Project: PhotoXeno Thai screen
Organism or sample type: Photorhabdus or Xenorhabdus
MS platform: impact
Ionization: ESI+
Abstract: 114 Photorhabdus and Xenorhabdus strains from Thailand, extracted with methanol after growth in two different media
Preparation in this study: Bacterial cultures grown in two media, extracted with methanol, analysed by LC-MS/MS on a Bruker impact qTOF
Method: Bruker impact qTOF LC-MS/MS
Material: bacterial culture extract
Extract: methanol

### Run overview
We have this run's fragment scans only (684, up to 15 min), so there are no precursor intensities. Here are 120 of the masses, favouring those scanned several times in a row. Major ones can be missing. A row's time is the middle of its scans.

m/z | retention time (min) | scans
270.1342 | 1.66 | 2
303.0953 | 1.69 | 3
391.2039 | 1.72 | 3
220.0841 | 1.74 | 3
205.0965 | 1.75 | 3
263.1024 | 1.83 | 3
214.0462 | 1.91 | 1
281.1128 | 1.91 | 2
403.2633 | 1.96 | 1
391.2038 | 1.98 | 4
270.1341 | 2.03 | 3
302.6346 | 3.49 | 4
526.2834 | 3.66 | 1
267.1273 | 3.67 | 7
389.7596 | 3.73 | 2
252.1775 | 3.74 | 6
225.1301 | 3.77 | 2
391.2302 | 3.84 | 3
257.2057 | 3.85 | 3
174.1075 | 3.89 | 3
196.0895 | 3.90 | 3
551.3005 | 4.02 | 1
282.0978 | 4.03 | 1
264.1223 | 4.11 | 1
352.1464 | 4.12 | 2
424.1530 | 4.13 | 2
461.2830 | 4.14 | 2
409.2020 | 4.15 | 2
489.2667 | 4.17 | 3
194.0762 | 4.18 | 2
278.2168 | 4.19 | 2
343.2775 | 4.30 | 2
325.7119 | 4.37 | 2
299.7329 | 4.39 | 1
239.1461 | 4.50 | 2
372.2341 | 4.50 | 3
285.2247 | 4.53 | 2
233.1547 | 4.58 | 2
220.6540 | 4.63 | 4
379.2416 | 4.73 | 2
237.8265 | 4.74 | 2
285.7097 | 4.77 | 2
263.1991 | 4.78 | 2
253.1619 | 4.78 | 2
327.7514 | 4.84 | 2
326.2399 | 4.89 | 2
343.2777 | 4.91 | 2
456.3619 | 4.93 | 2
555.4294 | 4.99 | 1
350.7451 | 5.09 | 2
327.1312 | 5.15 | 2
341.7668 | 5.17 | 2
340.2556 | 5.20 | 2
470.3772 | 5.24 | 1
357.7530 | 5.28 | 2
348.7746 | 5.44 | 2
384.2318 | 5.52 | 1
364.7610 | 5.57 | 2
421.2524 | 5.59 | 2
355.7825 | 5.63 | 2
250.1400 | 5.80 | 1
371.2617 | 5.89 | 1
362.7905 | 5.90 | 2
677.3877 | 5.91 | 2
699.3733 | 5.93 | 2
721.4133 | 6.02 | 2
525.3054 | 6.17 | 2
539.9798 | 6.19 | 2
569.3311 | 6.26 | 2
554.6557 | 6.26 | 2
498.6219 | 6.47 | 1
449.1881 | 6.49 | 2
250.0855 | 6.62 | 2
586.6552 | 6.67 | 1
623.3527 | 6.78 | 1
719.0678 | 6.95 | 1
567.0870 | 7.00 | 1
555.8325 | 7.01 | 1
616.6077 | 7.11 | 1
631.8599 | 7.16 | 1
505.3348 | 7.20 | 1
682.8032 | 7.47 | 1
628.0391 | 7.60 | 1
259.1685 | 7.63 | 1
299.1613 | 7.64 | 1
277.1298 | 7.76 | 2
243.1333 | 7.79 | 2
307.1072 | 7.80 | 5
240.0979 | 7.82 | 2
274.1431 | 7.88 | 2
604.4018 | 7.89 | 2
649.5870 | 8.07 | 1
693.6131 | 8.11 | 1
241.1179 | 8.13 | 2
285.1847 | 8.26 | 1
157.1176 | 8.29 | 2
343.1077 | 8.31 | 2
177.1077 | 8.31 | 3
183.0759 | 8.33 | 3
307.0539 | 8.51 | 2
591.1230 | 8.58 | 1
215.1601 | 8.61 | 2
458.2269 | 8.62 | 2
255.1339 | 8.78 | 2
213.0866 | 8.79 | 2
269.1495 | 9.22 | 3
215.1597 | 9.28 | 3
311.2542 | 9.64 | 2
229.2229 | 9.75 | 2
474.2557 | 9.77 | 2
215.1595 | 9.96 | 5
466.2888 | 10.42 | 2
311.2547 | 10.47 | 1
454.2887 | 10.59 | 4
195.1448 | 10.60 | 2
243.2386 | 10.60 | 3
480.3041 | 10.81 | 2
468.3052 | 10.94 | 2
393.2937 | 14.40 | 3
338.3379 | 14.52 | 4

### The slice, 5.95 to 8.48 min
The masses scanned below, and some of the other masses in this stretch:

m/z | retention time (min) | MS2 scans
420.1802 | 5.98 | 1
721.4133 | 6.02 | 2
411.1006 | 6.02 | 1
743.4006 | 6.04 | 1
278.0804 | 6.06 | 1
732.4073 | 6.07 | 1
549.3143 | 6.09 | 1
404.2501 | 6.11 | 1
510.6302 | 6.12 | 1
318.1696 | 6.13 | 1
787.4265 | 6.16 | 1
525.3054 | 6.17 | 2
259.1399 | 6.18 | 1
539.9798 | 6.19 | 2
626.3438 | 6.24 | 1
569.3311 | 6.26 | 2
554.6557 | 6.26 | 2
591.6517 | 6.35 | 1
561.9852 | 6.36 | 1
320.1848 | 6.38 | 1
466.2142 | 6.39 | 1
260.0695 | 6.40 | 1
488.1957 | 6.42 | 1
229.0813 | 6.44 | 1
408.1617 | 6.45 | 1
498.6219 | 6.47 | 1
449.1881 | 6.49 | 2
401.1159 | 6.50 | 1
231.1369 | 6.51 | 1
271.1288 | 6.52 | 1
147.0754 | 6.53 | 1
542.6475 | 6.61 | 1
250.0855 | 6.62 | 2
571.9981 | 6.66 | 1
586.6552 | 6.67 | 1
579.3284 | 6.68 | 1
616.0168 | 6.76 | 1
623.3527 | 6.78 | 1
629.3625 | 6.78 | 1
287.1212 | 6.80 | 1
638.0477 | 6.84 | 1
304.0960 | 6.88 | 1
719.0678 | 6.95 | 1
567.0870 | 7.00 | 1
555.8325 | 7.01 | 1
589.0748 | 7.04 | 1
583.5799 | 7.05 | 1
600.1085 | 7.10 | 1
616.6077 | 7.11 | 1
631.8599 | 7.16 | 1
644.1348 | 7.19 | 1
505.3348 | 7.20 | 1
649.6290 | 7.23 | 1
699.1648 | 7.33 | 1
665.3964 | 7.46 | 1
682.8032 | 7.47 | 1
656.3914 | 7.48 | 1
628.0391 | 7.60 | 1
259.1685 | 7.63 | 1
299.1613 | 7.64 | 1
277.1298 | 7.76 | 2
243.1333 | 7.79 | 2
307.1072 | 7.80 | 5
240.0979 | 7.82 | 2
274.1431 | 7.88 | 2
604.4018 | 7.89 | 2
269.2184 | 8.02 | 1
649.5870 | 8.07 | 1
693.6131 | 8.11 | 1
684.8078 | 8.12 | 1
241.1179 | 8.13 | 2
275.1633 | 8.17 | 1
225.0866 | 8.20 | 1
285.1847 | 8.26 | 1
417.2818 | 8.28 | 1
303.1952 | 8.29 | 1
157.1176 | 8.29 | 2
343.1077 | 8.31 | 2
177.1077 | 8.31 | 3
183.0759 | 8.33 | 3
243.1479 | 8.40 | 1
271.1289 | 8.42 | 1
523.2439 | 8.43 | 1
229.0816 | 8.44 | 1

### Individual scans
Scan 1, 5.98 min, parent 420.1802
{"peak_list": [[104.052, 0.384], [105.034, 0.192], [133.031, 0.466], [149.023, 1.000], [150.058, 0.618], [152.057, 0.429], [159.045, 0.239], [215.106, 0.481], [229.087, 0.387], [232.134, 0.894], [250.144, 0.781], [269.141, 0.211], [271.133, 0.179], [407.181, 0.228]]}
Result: Unassigned.

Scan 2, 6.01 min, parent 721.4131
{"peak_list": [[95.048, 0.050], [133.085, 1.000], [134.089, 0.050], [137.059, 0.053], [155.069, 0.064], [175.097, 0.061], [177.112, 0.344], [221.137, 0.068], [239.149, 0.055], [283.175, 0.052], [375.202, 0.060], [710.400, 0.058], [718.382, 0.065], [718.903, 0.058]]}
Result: Candidate ion formulas, none certain: C39H61O12+ 0.12; C32H66O15P+ 0.11.

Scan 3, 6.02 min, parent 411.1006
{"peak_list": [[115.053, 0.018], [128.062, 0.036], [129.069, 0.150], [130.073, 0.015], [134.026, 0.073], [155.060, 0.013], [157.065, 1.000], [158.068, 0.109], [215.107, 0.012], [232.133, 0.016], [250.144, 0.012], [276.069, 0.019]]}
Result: Candidate ion formulas, none certain: C18H23N2O5S2+ 0.09.

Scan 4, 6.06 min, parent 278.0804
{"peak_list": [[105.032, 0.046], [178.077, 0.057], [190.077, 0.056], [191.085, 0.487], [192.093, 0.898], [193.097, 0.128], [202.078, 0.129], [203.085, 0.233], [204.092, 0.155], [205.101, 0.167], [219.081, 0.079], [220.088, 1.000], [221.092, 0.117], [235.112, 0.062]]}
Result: Reads as calcium adduct ion (CaC13H18O4+).

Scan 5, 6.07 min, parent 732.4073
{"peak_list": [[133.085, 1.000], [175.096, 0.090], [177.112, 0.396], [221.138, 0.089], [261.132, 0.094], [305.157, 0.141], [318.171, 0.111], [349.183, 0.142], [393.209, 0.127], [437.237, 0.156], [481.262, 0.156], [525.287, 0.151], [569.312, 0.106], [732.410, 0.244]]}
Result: Candidate ion formulas, none certain: C43H58NO9+ 0.10; C36H62NO14+ 0.08.

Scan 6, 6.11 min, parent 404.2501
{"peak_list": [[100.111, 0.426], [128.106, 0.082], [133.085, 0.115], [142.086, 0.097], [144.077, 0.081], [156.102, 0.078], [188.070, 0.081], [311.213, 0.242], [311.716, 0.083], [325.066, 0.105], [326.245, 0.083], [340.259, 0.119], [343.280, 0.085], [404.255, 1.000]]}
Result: Low-mass fragments fit 100.111 C6H14N+. Candidate ion formulas, none certain: C22H34N3O4+ 0.10.

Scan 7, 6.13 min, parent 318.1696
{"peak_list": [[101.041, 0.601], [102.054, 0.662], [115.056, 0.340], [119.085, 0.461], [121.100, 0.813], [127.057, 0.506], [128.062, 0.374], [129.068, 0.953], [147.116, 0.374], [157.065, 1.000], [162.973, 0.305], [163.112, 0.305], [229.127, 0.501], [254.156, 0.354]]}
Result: Best ion formula, uncertain: C18H24NO4+.
Peak formulas, by exact mass:
  102.054: C4H8NO2+
  119.085: C9H11+
  121.100: C9H13+
  129.068: C10H9+
  147.116: C11H15+
  157.065: C11H9O+
  163.112: C11H15O+

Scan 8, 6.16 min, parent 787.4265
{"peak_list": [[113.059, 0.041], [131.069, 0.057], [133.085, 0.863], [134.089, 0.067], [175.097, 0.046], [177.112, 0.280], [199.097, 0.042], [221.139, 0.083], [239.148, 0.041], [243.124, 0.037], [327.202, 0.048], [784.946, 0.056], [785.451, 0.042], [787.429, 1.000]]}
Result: Best ion formula, uncertain: C36H67O18+.
Peak formulas, by exact mass:
  113.059: C6H9O2+
  131.069: C6H11O3+
  175.097: C8H15O4+
  199.097: C10H15O4+
  221.139: C10H21O5+
  239.148: C10H23O6+
  243.124: C12H19O5+
  327.202: C14H31O8+
  787.429: C36H67O18+ precursor

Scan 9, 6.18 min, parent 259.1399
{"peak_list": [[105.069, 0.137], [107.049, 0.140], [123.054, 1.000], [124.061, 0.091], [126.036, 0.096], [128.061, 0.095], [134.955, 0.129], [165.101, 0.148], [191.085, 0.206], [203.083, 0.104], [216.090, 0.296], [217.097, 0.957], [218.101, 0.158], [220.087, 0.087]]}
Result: [M+H]+ of C15H18N2O2; best candidate, uncertain: lumizinone A, CC(C)Cc1ncc(Cc2ccc(O)cc2)[nH]c1=O. A better scan would help confirm this.
Peak formulas, by exact mass:
  105.069: C8H9+
  107.049: C7H7O+
  123.054: C6H7N2O+
  165.101: C9H13N2O+ loss of C6H6O
  217.097: C12H13N2O2+ loss of C3H6
Possible structures for C15H18N2O2 [M+H]+ (probability):
  lumizinone A, CC(C)Cc1ncc(Cc2ccc(O)cc2)[nH]c1=O 0.65
  none of these 0.35

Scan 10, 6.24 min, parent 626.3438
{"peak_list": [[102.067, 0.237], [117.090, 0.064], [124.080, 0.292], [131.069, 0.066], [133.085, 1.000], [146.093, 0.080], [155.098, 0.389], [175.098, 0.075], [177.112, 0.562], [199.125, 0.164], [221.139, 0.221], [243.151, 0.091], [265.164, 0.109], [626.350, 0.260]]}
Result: Best ion formula, uncertain: C30H53NNaO11+. This ion alone may not settle the call.
Peak formulas, by exact mass:
  117.090: C6H13O2+
  131.069: C6H11O3+
  146.093: C8H13NNa+
  221.139: C10H21O5+
  265.164: C12H25O6+
  626.350: C30H53NNaO11+ precursor

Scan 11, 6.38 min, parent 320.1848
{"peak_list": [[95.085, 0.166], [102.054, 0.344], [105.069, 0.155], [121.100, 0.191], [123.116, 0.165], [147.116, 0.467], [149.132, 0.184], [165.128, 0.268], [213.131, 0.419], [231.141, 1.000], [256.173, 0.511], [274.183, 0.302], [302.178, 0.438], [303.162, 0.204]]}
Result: Likely formula C15H29NO4S ([M+H]+, ion C15H30NO4S+).
Peak formulas, by exact mass:
  95.085: C7H11+
  102.054: C4H8NO2+
  105.069: C8H9+
  121.100: C9H13+
  123.116: C9H15+
  147.116: C11H15+
  149.132: C11H17+
  165.128: C11H17O+
  213.131: C12H21OS+
  231.141: C12H23O2S+ loss of C3H7NO2
  256.173: C14H26NOS+ loss of CH2O2 + H2O
  274.183: C14H28NO2S+ loss of CH2O2
  302.178: C15H28NO3S+ loss of H2O
  303.162: C15H27O4S+ loss of NH3
Possible structures for C15H29NO4S [M+H]+ (probability):
  NC(CCSCCCCCCCCCCC(=O)O)C(=O)O (in silico) 0.11
  NC(CSCCCCCCCCCCCC(=O)O)C(=O)O (in silico) 0.04
  none of these 0.85

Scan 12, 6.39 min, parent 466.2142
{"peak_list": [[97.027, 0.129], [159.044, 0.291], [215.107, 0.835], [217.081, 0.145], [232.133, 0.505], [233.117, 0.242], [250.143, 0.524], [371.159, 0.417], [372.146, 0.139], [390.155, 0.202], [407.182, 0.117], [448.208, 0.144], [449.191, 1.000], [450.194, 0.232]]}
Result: [M+NH4]+ of C22H28N2O8; a weak lead is CC(=O)NC1CC(=O)OC1C(O)C(=O)NC(CC(C)C)C1Cc2cccc(O)c2C(=O)O1 or something close to it.
Peak formulas, by exact mass:
  97.027: C5H5O2+
  159.044: C10H7O2+
  215.107: C14H15O2+
  217.081: C8H13N2O5+
  232.133: C14H18NO2+
  233.117: C14H17O3+
  250.143: C14H20NO3+
  371.159: C20H23N2O5+
  372.146: C20H22NO6+
  390.155: C20H24NO7+ loss of C2H8N2O
  407.182: C20H27N2O7+ loss of C2H5NO
  448.208: C22H30N3O7+ loss of H2O
  449.191: C22H29N2O8+ loss of NH3
Possible structures (probability):
  CC(=O)NC1CC(=O)OC1C(O)C(=O)NC(CC(C)C)C1Cc2cccc(O)c2C(=O)O1 as [M+NH4]+ 0.38
  CC(=O)NC(CC(N)=O)C(O)C(O)C(=O)NC(CC(C)C)C1Cc2cccc(O)c2C(=O)O1 as [M+H]+ 0.14
  none of these 0.48

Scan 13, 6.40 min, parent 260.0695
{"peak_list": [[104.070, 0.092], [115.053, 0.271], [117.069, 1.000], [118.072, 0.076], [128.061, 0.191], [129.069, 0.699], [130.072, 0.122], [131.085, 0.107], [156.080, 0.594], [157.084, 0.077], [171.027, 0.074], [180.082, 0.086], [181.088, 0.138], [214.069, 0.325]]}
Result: Best ion formula, uncertain: C14H14NO2S+. A better scan would help confirm this.
Peak formulas, by exact mass:
  115.053: C9H7+
  117.069: C9H9+
  129.069: C10H9+
  131.085: C10H11+
  156.080: C11H10N+
  171.027: C11H7S+ loss of C3H7NO2
  214.069: C13H12NS+ loss of CH2O2

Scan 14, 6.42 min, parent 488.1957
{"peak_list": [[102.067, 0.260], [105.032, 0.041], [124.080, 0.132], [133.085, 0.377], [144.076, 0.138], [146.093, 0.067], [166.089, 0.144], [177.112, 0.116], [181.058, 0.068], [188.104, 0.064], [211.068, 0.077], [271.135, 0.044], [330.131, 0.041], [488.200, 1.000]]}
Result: Likely formula C22H31N3O8 ([M+Na]+, ion C22H31N3NaO8+). This ion alone may not settle the call.
Peak formulas, by exact mass:
  102.067: C3H8N3O+
  488.200: C22H31N3NaO8+ precursor

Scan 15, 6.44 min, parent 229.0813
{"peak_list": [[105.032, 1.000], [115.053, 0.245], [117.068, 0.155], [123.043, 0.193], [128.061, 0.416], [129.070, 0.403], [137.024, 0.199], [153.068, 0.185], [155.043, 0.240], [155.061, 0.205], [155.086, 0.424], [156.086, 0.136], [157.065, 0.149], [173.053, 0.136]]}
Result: Low-mass fragments fit 173.053 C6H9N2O4+.

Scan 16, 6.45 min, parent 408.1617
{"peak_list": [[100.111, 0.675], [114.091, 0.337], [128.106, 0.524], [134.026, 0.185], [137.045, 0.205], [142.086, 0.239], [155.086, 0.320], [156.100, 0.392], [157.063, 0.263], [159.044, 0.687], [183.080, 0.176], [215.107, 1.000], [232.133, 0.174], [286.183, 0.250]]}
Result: Best ion formula, uncertain: C20H26NO8+.
Peak formulas, by exact mass:
  100.111: C6H14N+
  114.091: C6H12NO+
  128.106: C7H14NO+
  142.086: C7H12NO2+
  155.086: C12H11+
  156.100: C8H14NO2+
  157.063: C11H9O+
  159.044: C10H7O2+
  183.080: C13H11O+
  215.107: C14H15O2+
  232.133: C14H18NO2+
Possible structures for C20H25NO8 [M+H]+ (probability):
  CC(C)CC(NC(=O)C(O)C1OC(=O)CC1O)C1Cc2cccc(O)c2C(=O)O1 (in silico) 0.15
  none of these 0.85

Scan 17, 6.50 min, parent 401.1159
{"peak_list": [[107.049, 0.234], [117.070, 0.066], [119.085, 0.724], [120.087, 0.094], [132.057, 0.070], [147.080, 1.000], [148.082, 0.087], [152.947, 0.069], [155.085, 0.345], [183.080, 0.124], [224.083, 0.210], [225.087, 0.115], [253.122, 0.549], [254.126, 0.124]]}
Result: Mass differences fit C6H8O6 to 225.087. Low-mass fragments fit 117.070 C9H9+. Candidate ion formulas, none certain: C20H21N2O5S+ 0.17.

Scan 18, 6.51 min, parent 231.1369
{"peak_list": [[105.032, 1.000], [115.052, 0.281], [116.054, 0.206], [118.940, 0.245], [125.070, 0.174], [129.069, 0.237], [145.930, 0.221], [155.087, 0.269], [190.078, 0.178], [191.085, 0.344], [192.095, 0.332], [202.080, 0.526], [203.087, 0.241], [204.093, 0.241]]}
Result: Best ion formula, uncertain: C15H19O2+. Much of the strong signal is not assigned to this ion.

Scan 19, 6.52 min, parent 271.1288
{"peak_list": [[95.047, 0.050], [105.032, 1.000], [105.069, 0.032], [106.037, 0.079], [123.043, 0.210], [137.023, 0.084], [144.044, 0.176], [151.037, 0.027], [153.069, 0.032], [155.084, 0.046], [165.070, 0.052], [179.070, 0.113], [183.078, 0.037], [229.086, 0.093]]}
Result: Best ion formula, uncertain: C15H20NaO3+.
Peak formulas, by exact mass:
  123.043: C7H7O2+
  137.023: C7H5O3+
  165.070: C13H9+
  179.070: C10H11O3+ loss of C5H9Na

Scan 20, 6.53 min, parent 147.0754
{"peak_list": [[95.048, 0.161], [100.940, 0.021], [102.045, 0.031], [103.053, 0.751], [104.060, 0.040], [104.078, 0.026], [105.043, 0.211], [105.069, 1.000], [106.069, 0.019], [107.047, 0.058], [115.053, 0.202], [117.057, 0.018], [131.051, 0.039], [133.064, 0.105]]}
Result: Likely formula C5H10N2O3 ([M+H]+, ion C5H11N2O3+). Much of the strong signal is not assigned to this ion.

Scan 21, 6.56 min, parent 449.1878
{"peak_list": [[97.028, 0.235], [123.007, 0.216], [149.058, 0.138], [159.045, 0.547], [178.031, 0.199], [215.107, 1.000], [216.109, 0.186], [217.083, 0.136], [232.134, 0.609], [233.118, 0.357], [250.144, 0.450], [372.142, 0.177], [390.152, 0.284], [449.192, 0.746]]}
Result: [M+H]+ of C22H28N2O8; a weak lead is CC(=O)NC1CC(=O)OC1C(O)C(=O)NC(CC(C)C)C1Cc2cccc(O)c2C(=O)O1 or something close to it.
Peak formulas, by exact mass:
  97.028: C5H5O2+
  149.058: C9H9O2+
  159.045: C10H7O2+
  215.107: C14H15O2+
  232.134: C14H18NO2+
  233.118: C14H17O3+
  250.144: C14H20NO3+
  372.142: C20H22NO6+ loss of C2H7NO2
  390.152: C20H24NO7+ loss of C2H5NO
  449.192: C22H29N2O8+ precursor
Possible structures for C22H28N2O8 [M+H]+ (probability):
  CC(=O)NC1CC(=O)OC1C(O)C(=O)NC(CC(C)C)C1Cc2cccc(O)c2C(=O)O1 0.42
  none of these 0.58

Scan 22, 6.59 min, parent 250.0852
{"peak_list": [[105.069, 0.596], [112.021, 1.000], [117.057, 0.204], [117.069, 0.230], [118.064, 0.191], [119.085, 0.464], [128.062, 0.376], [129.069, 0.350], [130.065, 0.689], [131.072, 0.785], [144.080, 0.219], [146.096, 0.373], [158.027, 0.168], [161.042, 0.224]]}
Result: Best ion formula, uncertain: C13H16NO2S+. A better scan would help confirm this.
Peak formulas, by exact mass:
  105.069: C8H9+
  112.021: C5H6NS+
  117.069: C9H9+
  118.064: C8H8N+
  119.085: C9H11+
  129.069: C10H9+
  130.065: C9H8N+
  144.080: C10H10N+
  146.096: C10H12N+
  158.027: C6H8NO2S+ loss of C7H8
  161.042: C10H9S+ loss of C3H7NO2

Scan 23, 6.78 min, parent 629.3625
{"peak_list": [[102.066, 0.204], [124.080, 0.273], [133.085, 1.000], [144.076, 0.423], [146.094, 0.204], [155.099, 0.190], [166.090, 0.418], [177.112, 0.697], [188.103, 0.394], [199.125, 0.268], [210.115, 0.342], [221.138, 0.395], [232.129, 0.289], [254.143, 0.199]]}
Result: Candidate ion formulas, none certain: C29H58O12P+ 0.27.

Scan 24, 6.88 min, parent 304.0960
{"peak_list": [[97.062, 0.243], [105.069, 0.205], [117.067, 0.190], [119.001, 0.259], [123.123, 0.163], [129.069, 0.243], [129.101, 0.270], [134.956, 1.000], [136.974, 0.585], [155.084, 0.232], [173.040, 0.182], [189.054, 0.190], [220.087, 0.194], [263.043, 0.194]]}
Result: No confident match or formula.

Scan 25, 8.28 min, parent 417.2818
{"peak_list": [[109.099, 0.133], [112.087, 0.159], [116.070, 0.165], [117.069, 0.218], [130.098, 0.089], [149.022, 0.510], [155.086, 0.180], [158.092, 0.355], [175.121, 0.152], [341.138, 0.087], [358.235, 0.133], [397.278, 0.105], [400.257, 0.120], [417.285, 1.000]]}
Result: Mass differences fit NH3 to 400.257. Candidate ion formulas, none certain: C23H37N4O3+ 0.54. If right, neutral C23H36N4O3, [M+H]+. If C23H37N4O3+: fragments: 400.257 C23H34N3O3+, 358.235 C22H32NO3+, 175.121 C11H15N2+, 158.092 C6H12N3O2+, 155.086 C12H11+, 149.022 C8H5O3+, 130.098 C5H12N3O+, 117.069 C9H9+, 116.070 C5H10NO2+, 112.087 C5H10N3+, 109.099 C8H13+.

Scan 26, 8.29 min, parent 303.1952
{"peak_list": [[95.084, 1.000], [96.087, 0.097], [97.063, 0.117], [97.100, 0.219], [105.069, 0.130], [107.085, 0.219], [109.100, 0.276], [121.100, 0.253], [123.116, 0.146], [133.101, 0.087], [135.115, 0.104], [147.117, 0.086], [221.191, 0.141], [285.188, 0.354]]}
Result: Best ion formula, uncertain: C19H27O3+. A better scan would help confirm this.
Peak formulas, by exact mass:
  95.084: C7H11+
  97.063: C6H9O+
  97.100: C7H13+
  105.069: C8H9+
  107.085: C8H11+
  109.100: C8H13+
  121.100: C9H13+
  123.116: C9H15+
  135.115: C10H15+
  147.117: C11H15+

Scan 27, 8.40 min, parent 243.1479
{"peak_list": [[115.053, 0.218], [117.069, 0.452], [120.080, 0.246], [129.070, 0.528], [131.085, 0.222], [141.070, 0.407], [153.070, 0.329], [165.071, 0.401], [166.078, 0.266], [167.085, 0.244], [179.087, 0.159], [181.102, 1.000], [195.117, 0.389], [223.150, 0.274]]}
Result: Candidate ion formulas, none certain: C15H19N2O+ 0.70. If right, neutral C15H18N2O, [M+H]+. If C15H19N2O+: assigned ions: 181.102 C14H13+, 167.085 C13H11+, 153.070 C12H9+, 141.070 C11H9+, 131.085 C10H11+, 129.070 C10H9+, 120.080 C8H10N+, 117.069 C9H9+, 115.053 C9H7+.

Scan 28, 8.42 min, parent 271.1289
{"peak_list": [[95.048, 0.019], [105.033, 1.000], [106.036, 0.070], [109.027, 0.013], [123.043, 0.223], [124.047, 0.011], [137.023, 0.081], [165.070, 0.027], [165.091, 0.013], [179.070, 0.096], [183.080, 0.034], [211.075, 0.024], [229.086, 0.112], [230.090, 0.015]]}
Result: Best ion formula, uncertain: C15H20NaO3+.
Peak formulas, by exact mass:
  105.033: C7H5O+
  123.043: C7H7O2+
  137.023: C7H5O3+
  179.070: C10H11O3+ loss of C5H9Na

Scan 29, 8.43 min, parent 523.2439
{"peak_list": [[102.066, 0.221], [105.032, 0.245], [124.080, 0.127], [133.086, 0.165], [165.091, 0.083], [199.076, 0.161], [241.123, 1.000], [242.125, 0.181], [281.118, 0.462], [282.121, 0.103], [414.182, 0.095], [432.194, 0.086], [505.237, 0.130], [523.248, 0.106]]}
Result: Mass differences fit H2O to 505.237. Candidate ion formulas, none certain: C26H39N2O7S+ 0.19; C22H39N2O12+ 0.09.

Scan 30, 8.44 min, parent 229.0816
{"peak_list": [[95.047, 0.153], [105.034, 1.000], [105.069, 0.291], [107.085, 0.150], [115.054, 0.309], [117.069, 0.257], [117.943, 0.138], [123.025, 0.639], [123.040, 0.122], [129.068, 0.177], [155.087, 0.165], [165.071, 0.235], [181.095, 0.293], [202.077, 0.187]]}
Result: Best ion formula, uncertain: C12H14NaO3+.
Peak formulas, by exact mass:
  105.034: C7H5O+
  107.085: C8H11+
  115.054: C9H7+
  117.069: C9H9+
  123.040: C5H8NaO2+
Possible structures for C12H14O3 [M+Na]+ (probability):
  Ethyl methylphenylglycidate, CCOC(=O)C1OC1(C)c1ccccc1 0.46
  none of these 0.54

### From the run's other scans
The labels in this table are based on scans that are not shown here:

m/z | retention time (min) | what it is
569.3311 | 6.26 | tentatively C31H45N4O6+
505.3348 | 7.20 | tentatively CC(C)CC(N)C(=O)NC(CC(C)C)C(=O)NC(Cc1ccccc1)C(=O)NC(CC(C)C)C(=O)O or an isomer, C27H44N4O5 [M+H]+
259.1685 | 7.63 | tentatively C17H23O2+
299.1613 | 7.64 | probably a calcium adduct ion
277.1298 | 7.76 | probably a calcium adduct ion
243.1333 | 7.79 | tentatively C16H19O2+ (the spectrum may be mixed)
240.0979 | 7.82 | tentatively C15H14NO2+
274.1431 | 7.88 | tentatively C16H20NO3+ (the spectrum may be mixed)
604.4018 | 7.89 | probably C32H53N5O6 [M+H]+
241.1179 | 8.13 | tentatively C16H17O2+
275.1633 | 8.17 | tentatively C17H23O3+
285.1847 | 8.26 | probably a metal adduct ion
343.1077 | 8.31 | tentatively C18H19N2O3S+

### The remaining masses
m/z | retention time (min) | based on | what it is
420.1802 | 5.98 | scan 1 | unlabelled
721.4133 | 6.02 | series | probably a PEG-type polymer or detergent, in a series with steps of C2H4O
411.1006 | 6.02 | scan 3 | unlabelled
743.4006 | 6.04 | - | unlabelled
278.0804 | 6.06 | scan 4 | probably a calcium adduct ion
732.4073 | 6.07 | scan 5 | unlabelled
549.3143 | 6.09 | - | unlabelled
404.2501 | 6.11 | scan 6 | unlabelled
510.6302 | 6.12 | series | probably a PEG-type polymer or detergent, in a series with steps of C2H4O
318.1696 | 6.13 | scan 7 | tentatively C18H24NO4+
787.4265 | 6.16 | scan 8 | tentatively C36H67O18+
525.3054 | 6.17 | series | probably a PEG-type polymer or detergent, in a series with steps of C2H4O
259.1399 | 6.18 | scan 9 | tentatively lumizinone A, C15H18N2O2 [M+H]+
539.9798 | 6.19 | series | probably a PEG-type polymer or detergent, in a series with steps of C2H4O
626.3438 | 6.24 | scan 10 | tentatively C30H53NNaO11+
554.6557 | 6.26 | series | probably a PEG-type polymer or detergent, in a series with steps of C2H4O
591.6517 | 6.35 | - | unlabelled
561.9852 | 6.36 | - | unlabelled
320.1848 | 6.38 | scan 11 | probably C15H29NO4S [M+H]+
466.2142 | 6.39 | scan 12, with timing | tentatively CC(=O)NC1CC(=O)OC1C(O)C(=O)NC(CC(C)C)C1Cc2cccc(O)c2C(=O)O1 or an isomer, C22H28N2O8 [M+NH4]+, though it may just be [M+H]+ of the molecule that gives 488.1957 (C22H31N3O8)
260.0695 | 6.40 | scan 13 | tentatively C14H14NO2S+
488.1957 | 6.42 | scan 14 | probably C22H31N3O8 [M+Na]+
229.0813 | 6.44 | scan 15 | unlabelled
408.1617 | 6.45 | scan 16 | tentatively C20H26NO8+
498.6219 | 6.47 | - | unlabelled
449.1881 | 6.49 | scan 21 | tentatively CC(=O)NC1CC(=O)OC1C(O)C(=O)NC(CC(C)C)C1Cc2cccc(O)c2C(=O)O1 or an isomer, C22H28N2O8 [M+H]+
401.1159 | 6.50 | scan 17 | unlabelled
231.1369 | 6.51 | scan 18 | tentatively C15H19O2+ (the spectrum may be mixed)
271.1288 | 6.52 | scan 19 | tentatively C15H20NaO3+
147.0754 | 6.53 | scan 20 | probably C5H10N2O3 [M+H]+ (the spectrum may be mixed)
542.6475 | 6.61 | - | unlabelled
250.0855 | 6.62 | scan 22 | tentatively C13H16NO2S+
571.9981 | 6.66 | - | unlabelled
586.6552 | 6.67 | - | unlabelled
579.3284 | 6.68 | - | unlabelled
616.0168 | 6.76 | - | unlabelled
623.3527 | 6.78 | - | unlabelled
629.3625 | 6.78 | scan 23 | unlabelled
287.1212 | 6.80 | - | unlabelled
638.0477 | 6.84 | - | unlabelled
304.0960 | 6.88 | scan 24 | unlabelled
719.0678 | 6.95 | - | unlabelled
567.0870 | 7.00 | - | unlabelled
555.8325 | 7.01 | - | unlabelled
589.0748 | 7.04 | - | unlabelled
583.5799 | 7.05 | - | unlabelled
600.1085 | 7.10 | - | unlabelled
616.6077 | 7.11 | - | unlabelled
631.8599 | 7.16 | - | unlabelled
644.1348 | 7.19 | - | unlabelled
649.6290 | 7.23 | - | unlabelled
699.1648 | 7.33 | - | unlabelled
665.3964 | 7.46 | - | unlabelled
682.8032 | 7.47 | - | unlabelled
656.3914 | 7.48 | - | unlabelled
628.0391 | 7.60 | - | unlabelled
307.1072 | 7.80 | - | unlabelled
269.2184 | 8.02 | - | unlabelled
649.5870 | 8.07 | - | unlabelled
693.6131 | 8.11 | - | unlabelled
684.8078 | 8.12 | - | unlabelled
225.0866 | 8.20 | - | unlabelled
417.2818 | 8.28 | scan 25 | unlabelled
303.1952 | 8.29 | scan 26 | tentatively C19H27O3+
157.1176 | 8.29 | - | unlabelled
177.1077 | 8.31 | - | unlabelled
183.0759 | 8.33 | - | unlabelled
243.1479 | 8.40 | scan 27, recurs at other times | unlabelled (perhaps background, or a peak's tail)
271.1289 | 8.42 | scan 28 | tentatively C15H20NaO3+
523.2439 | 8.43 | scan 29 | unlabelled
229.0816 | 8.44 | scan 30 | tentatively C12H14NaO3+